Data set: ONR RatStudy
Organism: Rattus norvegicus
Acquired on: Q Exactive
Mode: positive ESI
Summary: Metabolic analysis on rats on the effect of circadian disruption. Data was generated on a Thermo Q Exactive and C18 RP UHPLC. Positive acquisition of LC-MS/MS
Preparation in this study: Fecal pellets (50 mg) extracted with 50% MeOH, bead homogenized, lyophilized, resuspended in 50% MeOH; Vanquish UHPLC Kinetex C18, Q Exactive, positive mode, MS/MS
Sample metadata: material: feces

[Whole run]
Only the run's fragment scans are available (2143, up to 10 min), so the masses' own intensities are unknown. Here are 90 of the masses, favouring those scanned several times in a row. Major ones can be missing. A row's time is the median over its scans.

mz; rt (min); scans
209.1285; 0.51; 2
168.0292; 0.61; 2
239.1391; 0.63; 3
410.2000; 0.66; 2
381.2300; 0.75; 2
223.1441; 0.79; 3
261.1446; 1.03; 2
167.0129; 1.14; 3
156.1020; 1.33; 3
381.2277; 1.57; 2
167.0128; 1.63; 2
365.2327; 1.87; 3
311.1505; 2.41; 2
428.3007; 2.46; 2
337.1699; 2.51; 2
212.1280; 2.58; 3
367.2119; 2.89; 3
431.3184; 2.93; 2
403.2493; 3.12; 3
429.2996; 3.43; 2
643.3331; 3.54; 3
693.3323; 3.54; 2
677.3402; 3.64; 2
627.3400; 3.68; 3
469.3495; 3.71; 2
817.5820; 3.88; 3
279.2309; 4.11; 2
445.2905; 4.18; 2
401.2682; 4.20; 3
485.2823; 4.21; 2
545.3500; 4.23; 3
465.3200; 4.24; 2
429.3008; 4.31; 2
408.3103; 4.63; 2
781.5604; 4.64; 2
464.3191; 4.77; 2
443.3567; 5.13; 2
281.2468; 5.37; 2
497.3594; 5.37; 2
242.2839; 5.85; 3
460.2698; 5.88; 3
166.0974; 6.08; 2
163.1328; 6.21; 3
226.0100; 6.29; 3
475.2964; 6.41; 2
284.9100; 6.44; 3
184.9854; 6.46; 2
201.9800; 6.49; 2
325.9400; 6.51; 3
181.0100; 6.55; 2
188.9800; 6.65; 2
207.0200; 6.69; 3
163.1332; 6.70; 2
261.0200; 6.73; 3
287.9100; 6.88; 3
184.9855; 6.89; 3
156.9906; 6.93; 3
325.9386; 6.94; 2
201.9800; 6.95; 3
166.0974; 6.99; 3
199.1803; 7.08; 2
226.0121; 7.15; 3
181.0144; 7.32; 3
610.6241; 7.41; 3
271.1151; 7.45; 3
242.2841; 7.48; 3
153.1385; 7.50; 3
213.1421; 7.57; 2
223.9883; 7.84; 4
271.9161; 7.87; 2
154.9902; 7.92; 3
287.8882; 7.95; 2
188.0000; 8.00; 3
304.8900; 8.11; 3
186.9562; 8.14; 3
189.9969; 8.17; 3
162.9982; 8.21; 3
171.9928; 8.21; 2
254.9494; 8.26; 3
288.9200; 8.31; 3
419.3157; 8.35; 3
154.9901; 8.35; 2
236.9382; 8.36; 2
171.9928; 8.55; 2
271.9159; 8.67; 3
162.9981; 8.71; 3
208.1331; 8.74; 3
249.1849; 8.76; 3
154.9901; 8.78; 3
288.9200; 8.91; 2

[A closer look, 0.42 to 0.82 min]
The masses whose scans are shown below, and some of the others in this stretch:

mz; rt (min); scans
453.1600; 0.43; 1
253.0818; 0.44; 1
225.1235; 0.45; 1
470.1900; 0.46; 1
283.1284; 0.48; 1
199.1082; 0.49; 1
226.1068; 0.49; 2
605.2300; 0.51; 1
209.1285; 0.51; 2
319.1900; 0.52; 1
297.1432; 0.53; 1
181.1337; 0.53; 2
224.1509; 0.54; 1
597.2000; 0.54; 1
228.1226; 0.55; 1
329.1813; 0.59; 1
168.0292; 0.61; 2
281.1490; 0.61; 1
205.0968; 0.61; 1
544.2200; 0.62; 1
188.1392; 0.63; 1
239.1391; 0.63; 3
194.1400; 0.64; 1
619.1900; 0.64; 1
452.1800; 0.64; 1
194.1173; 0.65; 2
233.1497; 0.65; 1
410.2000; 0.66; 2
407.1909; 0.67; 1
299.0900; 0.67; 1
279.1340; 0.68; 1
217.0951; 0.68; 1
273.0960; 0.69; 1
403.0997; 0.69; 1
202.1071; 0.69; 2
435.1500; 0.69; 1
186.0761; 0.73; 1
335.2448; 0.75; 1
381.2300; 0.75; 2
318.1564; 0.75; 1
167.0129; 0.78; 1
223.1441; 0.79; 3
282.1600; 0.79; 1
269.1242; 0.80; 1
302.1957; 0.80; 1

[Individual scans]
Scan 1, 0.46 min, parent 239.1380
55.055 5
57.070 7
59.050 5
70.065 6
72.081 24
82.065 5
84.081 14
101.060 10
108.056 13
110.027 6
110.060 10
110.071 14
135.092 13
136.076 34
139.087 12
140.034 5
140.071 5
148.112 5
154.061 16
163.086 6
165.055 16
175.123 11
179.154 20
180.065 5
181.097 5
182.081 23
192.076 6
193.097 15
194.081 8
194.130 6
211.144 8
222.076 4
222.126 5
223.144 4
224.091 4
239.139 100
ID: Tentatively NCCCNC(Cc1ccc(O)cc1)C(=O)O (C12H18N2O3, [M+H]+). This scan alone may not settle the call. Confidence 0.67.
Possible structures for C12H18N2O3 [M+H]+ (probability):
67% NCCCNC(Cc1ccc(O)cc1)C(=O)O
33% none of these
Assigned peaks:
239.139: C12H19N2O3+ precursor
211.144: C11H19N2O2+ (loss of CO)
194.081: C10H12NO3+ (loss of C2H7N)
193.097: C10H13N2O2+ (loss of C2H6O)
182.081: C9H12NO3+ (loss of C3H7N)
181.097: C9H13N2O2+ (loss of C3H6O)
180.065: C9H10NO3+ (loss of C3H9N)
175.123: C11H15N2+ (loss of CH2O2 + H2O)
165.055: C9H9O3+ (loss of C3H10N2)
163.086: C9H11N2O+ (loss of C3H8O2)
148.112: C10H14N+ (loss of C2H5NO3)
140.071: C7H10NO2+ (loss of C5H9NO)
140.034: C6H6NO3+ (loss of C6H13N)
139.087: C7H11N2O+ (loss of C5H8O2)
136.076: C8H10NO+ (loss of C4H9NO2)
135.092: C8H11N2+ (loss of C4H8O3)
110.060: C6H8NO+ (loss of C6H11NO2)
101.060: C5H9O2+ (loss of C7H10N2O)
84.081: C5H10N+ (loss of C7H9NO3)
82.065: C5H8N+ (loss of C7H11NO3)
72.081: C4H10N+ (loss of C8H9NO3)
70.065: C4H8N+ (loss of C8H11NO3)
59.050: C3H7O+ (loss of C9H12N2O2)
57.070: C4H9+ (loss of C8H10N2O3)
55.055: C4H7+ (loss of C8H12N2O3)

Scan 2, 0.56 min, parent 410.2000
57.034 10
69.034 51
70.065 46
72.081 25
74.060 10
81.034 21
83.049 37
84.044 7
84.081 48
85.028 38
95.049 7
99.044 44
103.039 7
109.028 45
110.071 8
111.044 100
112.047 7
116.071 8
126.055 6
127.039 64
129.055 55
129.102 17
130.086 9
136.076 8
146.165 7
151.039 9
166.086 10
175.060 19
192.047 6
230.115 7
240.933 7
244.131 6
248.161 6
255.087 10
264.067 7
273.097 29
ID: Likely formula C16H29N5O6 ([M+Na]+, ion C16H29N5NaO6+). This ion alone may not settle the call. Confidence 0.74.
Assigned peaks:
244.131: C13H19NNaO2+ (loss of C3H10N4O4)
230.115: C12H17NNaO2+ (loss of C4H12N4O4)
192.047: C4H11NNaO6+
166.086: C9H12NO2+
151.039: C8H7O3+
146.165: C7H20N3+
136.076: C8H10NO+
130.086: C6H12NO2+
129.102: C6H13N2O+
129.055: C6H9O3+
127.039: C6H7O3+
126.055: C6H8NO2+
116.071: C5H10NO2+
111.044: C6H7O2+
110.071: C5H8N3+
109.028: C6H5O2+
103.039: C4H7O3+
99.044: C5H7O2+
95.049: C6H7O+
85.028: C4H5O2+
84.081: C5H10N+
84.044: C4H6NO+
83.049: C5H7O+
81.034: C5H5O+
74.060: C3H8NO+
72.081: C4H10N+
70.065: C4H8N+
69.034: C4H5O+
57.034: C3H5O+

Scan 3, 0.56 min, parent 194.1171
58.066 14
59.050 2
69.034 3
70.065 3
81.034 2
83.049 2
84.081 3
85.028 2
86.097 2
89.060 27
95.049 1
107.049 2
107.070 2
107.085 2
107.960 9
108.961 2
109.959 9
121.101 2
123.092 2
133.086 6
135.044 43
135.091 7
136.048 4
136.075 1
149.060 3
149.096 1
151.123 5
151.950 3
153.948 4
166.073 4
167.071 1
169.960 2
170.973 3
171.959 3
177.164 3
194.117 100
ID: Likely formula C11H15NO2 ([M+H]+, ion C11H16NO2+). Confidence 0.85.
Assigned peaks:
194.117: C11H16NO2+ precursor
149.060: C9H9O2+ (loss of C2H7N)
135.044: C8H7O2+ (loss of C3H9N)
107.049: C7H7O+ (loss of C4H9NO)
86.097: C5H12N+ (loss of C6H4O2)
84.081: C5H10N+ (loss of C6H6O2)
81.034: C5H5O+ (loss of C6H11NO)
70.065: C4H8N+ (loss of C7H8O2)
69.034: C4H5O+ (loss of C7H11NO)
59.050: C3H7O+ (loss of C8H9NO)
58.066: C3H8N+ (loss of C8H8O2)

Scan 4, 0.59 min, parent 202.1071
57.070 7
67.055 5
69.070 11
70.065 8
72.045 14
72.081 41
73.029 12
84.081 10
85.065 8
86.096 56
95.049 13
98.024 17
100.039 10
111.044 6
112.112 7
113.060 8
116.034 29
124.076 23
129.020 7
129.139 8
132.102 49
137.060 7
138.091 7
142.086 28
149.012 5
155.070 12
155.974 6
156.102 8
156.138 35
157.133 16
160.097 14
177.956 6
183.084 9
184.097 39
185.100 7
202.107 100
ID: The ion is C9H16NO4+. Confidence 1.00.
Assigned peaks:
202.107: C9H16NO4+ precursor
184.097: C9H14NO3+ (loss of H2O)
160.097: C7H14NO3+ (loss of C2H2O)
156.102: C8H14NO2+ (loss of CH2O2)
155.070: C8H11O3+ (loss of CH5NO)
142.086: C7H12NO2+ (loss of C2H4O2)
138.091: C8H12NO+ (loss of CH2O2 + H2O)
137.060: C8H9O2+
132.102: C6H14NO2+ (loss of C3H2O2)
124.076: C7H10NO+ (loss of C2H6O3)
116.034: C4H6NO3+ (loss of C5H10O)
113.060: C6H9O2+ (loss of C3H7NO2)
112.112: C7H14N+ (loss of C2H2O4)
111.044: C6H7O2+ (loss of C3H9NO2)
100.039: C4H6NO2+ (loss of C5H10O2)
98.024: C4H4NO2+ (loss of C5H12O2)
95.049: C6H7O+ (loss of C3H9NO3)
86.096: C5H12N+ (loss of C4H4O4)
85.065: C5H9O+ (loss of C4H7NO3)
84.081: C5H10N+ (loss of C4H6O4)
73.029: C3H5O2+ (loss of C6H11NO2)
72.081: C4H10N+ (loss of C5H6O4)
72.045: C3H6NO+ (loss of C6H10O3)
70.065: C4H8N+ (loss of C5H8O4)
69.070: C5H9+ (loss of C4H7NO4)
67.055: C5H7+ (loss of C4H9NO4)
57.070: C4H9+ (loss of C5H7NO4)

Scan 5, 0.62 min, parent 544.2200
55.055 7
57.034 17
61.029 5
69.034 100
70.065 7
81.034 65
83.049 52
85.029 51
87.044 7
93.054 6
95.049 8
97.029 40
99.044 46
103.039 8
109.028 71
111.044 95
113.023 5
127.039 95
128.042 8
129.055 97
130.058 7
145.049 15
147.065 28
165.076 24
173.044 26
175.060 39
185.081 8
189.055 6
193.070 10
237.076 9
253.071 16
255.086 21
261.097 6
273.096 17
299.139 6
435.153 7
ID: Fragments with one fitting formula: 113.023 C5H5O3+, 103.039 C4H7O3+, 93.054 C3H9O3+, 87.044 C4H7O2+, 85.029 C4H5O2+, 70.065 C4H8N+, 69.034 C4H5O+, 61.029 C2H5O2+, 57.034 C3H5O+, 55.055 C4H7+. Candidate ion formulas, none certain: C25H38NO10S+, score 0.17; C28H34NO10+, score 0.09; C21H38NO15+, score 0.08.

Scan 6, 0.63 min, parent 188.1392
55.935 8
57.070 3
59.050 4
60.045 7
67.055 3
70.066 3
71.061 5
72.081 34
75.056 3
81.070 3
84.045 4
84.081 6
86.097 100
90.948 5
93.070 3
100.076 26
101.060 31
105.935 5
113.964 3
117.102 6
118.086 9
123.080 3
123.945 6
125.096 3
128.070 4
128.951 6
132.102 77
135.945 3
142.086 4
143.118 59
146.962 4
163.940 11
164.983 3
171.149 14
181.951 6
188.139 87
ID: Likely formula C8H17N3O2 ([M+H]+, ion C8H18N3O2+). Confidence 0.97. Likely class: Carboxylic acids and derivatives.
Possible structures for C8H17N3O2 [M+H]+ (probability):
8% CN=C(N)NC(CC(C)C)C(=O)O (in silico)
3% CC(C)CC(C(=O)O)N(C)C(=N)N (in silico)
89% none of these
Assigned peaks:
188.139: C8H18N3O2+ precursor
143.118: C7H15N2O+ (loss of CH3NO)
142.086: C7H12NO2+ (loss of CH6N2)
132.102: C6H14NO2+ (loss of C2H4N2)
118.086: C5H12NO2+ (loss of C3H6N2)
117.102: C5H13N2O+ (loss of C3H5NO)
101.060: C5H9O2+ (loss of C3H9N3)
100.076: C5H10NO+ (loss of C3H8N2O)
86.097: C5H12N+ (loss of C3H6N2O2)
84.081: C5H10N+ (loss of C3H8N2O2)
72.081: C4H10N+ (loss of C4H8N2O2)
71.061: C3H7N2+ (loss of C5H11NO2)
60.045: C2H6NO+ (loss of C6H12N2O)
59.050: C3H7O+ (loss of C5H11N3O)

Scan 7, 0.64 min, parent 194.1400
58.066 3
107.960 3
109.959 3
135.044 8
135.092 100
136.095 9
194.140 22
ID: Likely formula C9H15N5 ([M+H]+, ion C9H16N5+). Confidence 0.92.
Assigned peaks:
194.140: C9H16N5+ precursor
135.092: C8H11N2+ (loss of CH5N3)

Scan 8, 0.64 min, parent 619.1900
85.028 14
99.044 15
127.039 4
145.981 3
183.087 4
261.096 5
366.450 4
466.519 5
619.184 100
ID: Fragments with one fitting formula: 127.039 C6H7O3+, 85.028 C4H5O2+.

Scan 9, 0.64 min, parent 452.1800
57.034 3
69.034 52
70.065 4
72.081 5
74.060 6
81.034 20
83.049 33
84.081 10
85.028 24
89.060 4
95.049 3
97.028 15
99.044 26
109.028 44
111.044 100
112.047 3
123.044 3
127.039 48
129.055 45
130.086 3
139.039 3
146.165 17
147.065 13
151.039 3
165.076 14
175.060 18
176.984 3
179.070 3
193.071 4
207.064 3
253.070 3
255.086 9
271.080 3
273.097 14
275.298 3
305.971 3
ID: Fragments with one fitting formula: 146.165 C7H20N3+, 85.028 C4H5O2+, 84.081 C5H10N+, 74.060 C3H8NO+. Candidate ion formulas, none certain: C24H26N3O6+, score 0.08.

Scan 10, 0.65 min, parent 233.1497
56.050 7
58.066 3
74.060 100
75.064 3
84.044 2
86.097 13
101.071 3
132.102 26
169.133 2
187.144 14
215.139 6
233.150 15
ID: Likely formula C10H20N2O4 ([M+H]+, ion C10H21N2O4+). Confidence 0.99. Likely class: Carboxylic acids and derivatives.
Assigned peaks:
233.150: C10H21N2O4+ precursor
215.139: C10H19N2O3+ (loss of H2O)
187.144: C9H19N2O2+ (loss of CH2O2)
132.102: C6H14NO2+ (loss of C4H7NO2)
86.097: C5H12N+ (loss of C5H9NO4)
74.060: C3H8NO+ (loss of C7H13NO3)
56.050: C3H6N+ (loss of C7H15NO4)

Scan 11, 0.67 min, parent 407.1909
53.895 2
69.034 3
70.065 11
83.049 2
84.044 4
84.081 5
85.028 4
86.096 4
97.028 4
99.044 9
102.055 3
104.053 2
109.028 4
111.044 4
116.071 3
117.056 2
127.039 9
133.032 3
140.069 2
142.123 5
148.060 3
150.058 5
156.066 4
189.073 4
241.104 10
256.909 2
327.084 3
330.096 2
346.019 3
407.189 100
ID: Fragments with one fitting formula: 116.071 C5H10NO2+, 102.055 C4H8NO2+, 86.096 C5H12N+, 85.028 C4H5O2+, 84.081 C5H10N+, 84.044 C4H6NO+, 70.065 C4H8N+. Commonly read as 86.096 (leucine or isoleucine immonium), 84.081 (lysine or pipecolate immonium), 84.044 (glutamate or glutamine fragment), though other structures fit.

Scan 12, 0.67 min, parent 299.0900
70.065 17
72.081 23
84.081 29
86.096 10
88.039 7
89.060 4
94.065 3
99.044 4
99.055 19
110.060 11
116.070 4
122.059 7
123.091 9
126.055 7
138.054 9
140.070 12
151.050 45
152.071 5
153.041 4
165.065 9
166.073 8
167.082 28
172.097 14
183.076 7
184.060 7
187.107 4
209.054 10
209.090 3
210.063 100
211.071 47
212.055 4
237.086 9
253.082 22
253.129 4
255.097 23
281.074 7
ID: Fragments with one fitting formula: 123.091 C7H11N2+, 99.055 C4H7N2O+, 88.039 C3H6NO2+, 86.096 C5H12N+, 84.081 C5H10N+, 72.081 C4H10N+, 70.065 C4H8N+. Commonly read as 84.081 (lysine or pipecolate immonium), 70.065 (proline immonium), though other structures fit.

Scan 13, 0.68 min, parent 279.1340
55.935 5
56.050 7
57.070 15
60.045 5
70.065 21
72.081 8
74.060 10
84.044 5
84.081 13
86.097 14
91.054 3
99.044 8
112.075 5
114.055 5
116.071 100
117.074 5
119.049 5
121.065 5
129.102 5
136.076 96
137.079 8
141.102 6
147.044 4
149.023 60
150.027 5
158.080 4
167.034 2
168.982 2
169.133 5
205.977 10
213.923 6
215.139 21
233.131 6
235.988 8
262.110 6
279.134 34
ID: Tentative: tyrosyl-proline (C14H18N2O4, [M+H]+), NC(Cc1ccc(O)cc1)C(=O)N1CCCC1C(=O)O, or a close isomer. Belongs to Organic acids and derivatives > Carboxylic acids and derivatives.
Assigned peaks:
279.134: C14H19N2O4+ precursor
149.023: C8H5O3+ (loss of C6H14N2O)
147.044: C9H7O2+ (loss of C5H12N2O2)
136.076: C8H10NO+ (loss of C6H9NO3)
121.065: C8H9O+ (loss of C6H10N2O3)
119.049: C8H7O+ (loss of C6H12N2O3)
116.071: C5H10NO2+ (loss of C9H9NO2)
114.055: C5H8NO2+ (loss of C9H11NO2)
91.054: C7H7+ (loss of C7H12N2O4)
86.097: C5H12N+ (loss of C9H7NO4)
84.081: C5H10N+ (loss of C9H9NO4)
84.044: C4H6NO+ (loss of C10H13NO3)
72.081: C4H10N+
70.065: C4H8N+

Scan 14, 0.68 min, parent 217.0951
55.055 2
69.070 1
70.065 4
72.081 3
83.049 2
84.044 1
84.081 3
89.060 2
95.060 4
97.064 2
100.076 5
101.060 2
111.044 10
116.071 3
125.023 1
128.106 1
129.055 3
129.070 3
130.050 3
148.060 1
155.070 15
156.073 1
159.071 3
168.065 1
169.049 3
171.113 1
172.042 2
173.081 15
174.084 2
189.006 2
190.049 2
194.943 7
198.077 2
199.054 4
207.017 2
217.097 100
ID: Fragments with one fitting formula: 130.050 C5H8NO3+, 116.071 C5H10NO2+, 95.060 C5H7N2+, 89.060 C4H9O2+, 84.081 C5H10N+, 84.044 C4H6NO+, 72.081 C4H10N+, 70.065 C4H8N+, 69.070 C5H9+, 55.055 C4H7+. Commonly read as 89.060 (polyethylene glycol unit), 84.081 (lysine or pipecolate immonium), 70.065 (proline immonium), though other structures fit.

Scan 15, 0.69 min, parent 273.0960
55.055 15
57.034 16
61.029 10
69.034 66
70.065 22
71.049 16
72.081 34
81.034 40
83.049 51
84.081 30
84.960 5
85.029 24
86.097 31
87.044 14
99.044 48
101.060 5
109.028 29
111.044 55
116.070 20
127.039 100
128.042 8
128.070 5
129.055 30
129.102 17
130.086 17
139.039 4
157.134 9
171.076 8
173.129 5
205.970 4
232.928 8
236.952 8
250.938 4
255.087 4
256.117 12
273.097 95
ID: Mass differences fit C6H10O4 to 127.039, C6H10O5 to 111.044. Fragments with one fitting formula: 116.070 C5H10NO2+, 87.044 C4H7O2+, 86.097 C5H12N+, 85.029 C4H5O2+, 84.081 C5H10N+, 72.081 C4H10N+, 70.065 C4H8N+, 69.034 C4H5O+, 61.029 C2H5O2+, 57.034 C3H5O+, 55.055 C4H7+. Commonly read as 86.097 (leucine or isoleucine immonium), 84.081 (lysine or pipecolate immonium), 70.065 (proline immonium), though other structures fit.

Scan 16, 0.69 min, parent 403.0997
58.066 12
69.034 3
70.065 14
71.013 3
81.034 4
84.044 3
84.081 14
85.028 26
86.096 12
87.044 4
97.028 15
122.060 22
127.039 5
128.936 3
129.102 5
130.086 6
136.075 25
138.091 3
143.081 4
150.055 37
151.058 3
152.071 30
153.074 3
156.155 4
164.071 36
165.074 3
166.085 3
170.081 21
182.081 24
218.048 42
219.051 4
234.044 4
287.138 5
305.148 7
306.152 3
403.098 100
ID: Fragments with one fitting formula: 152.071 C8H10NO2+, 143.081 C6H11N2O2+, 87.044 C4H7O2+, 86.096 C5H12N+, 85.028 C4H5O2+, 84.081 C5H10N+, 84.044 C4H6NO+, 71.013 C3H3O2+, 70.065 C4H8N+, 58.066 C3H8N+. Commonly read as 86.096 (leucine or isoleucine immonium), 84.081 (lysine or pipecolate immonium), 70.065 (proline immonium), though other structures fit. Candidate ion formulas, none certain: C16H23N2O6S2+, score 0.11; C15H19N2O11+, score 0.11.

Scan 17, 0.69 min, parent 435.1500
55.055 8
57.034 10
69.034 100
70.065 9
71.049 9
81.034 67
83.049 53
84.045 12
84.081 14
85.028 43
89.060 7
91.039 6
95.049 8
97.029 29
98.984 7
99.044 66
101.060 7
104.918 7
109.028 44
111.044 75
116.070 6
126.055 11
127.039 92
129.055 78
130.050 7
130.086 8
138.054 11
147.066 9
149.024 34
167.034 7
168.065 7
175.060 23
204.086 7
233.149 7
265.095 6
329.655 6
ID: Mass differences fit C12H20O10 to 111.044. Fragments with one fitting formula: 130.050 C5H8NO3+, 116.070 C5H10NO2+, 91.039 C3H7O3+, 89.060 C4H9O2+, 85.028 C4H5O2+, 84.081 C5H10N+, 84.045 C4H6NO+, 70.065 C4H8N+, 57.034 C3H5O+, 55.055 C4H7+. Candidate ion formulas, none certain: C19H23N4O8+, score 0.08.

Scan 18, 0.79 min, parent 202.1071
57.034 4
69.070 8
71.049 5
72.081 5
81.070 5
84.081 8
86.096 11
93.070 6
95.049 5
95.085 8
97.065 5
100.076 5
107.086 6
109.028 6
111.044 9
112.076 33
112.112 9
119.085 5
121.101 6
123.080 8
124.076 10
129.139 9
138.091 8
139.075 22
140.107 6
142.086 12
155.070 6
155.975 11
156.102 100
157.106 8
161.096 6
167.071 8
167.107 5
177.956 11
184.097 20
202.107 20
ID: The ion is C9H16NO4+. Confidence 0.99.
Assigned peaks:
202.107: C9H16NO4+ precursor
184.097: C9H14NO3+ (loss of H2O)
167.071: C9H11O3+ (loss of H2O + NH3)
156.102: C8H14NO2+ (loss of CH2O2)
155.070: C8H11O3+ (loss of CH5NO)
142.086: C7H12NO2+ (loss of C2H4O2)
140.107: C8H14NO+ (loss of CH2O3)
139.075: C8H11O2+ (loss of CH5NO2)
138.091: C8H12NO+ (loss of CH2O2 + H2O)
124.076: C7H10NO+ (loss of C2H6O3)
123.080: C8H11O+ (loss of CH5NO3)
112.112: C7H14N+ (loss of C2H2O4)
112.076: C6H10NO+ (loss of C3H6O3)
111.044: C6H7O2+ (loss of C3H9NO2)
109.028: C6H5O2+
107.086: C8H11+ (loss of CH5NO4)
100.076: C5H10NO+ (loss of C4H6O3)
97.065: C6H9O+ (loss of C3H7NO3)
95.085: C7H11+ (loss of C2H5NO4)
95.049: C6H7O+ (loss of C3H9NO3)
93.070: C7H9+ (loss of C2H7NO4)
86.096: C5H12N+ (loss of C4H4O4)
84.081: C5H10N+ (loss of C4H6O4)
81.070: C6H9+ (loss of C3H7NO4)
72.081: C4H10N+ (loss of C5H6O4)
71.049: C4H7O+ (loss of C5H9NO3)
69.070: C5H9+ (loss of C4H7NO4)
57.034: C3H5O+ (loss of C6H11NO3)

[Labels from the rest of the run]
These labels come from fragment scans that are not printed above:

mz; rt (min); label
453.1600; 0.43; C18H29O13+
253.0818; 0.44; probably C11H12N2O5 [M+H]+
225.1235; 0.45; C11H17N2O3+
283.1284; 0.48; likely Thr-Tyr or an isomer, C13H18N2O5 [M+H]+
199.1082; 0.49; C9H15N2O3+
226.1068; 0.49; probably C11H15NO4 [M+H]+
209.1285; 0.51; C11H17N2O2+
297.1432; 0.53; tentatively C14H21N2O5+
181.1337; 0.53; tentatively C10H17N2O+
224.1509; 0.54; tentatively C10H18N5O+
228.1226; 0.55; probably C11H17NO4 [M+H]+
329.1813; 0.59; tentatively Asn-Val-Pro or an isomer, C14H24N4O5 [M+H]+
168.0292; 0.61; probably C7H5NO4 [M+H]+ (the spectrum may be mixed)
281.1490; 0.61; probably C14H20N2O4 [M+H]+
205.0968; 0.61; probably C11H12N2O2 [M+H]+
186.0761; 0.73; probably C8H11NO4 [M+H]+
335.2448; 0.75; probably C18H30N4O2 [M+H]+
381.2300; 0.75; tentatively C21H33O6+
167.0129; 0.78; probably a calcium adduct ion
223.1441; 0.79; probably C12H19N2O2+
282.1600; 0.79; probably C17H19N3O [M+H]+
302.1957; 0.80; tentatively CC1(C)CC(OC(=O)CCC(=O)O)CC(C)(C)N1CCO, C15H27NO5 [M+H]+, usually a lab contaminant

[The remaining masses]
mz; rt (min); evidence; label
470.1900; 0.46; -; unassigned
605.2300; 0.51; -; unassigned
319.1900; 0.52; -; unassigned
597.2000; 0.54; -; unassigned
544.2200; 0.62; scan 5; unassigned
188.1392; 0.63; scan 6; probably C8H17N3O2 [M+H]+
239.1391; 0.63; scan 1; tentatively NCCCNC(Cc1ccc(O)cc1)C(=O)O, C12H18N2O3 [M+H]+
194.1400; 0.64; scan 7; probably C9H15N5 [M+H]+
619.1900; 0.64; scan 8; unassigned
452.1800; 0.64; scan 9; unassigned
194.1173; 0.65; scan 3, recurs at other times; probably C11H15NO2 [M+H]+ (perhaps background, or a peak's tail)
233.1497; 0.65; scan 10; probably C10H20N2O4 [M+H]+
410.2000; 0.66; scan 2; probably C16H29N5O6 [M+Na]+
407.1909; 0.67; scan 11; unassigned
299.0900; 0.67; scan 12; unassigned
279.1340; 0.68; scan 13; tentatively tyrosyl-proline or an isomer, C14H18N2O4 [M+H]+
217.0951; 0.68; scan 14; unassigned
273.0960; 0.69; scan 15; unassigned
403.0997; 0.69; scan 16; unassigned
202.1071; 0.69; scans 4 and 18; C9H16NO4+
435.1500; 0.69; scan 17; unassigned
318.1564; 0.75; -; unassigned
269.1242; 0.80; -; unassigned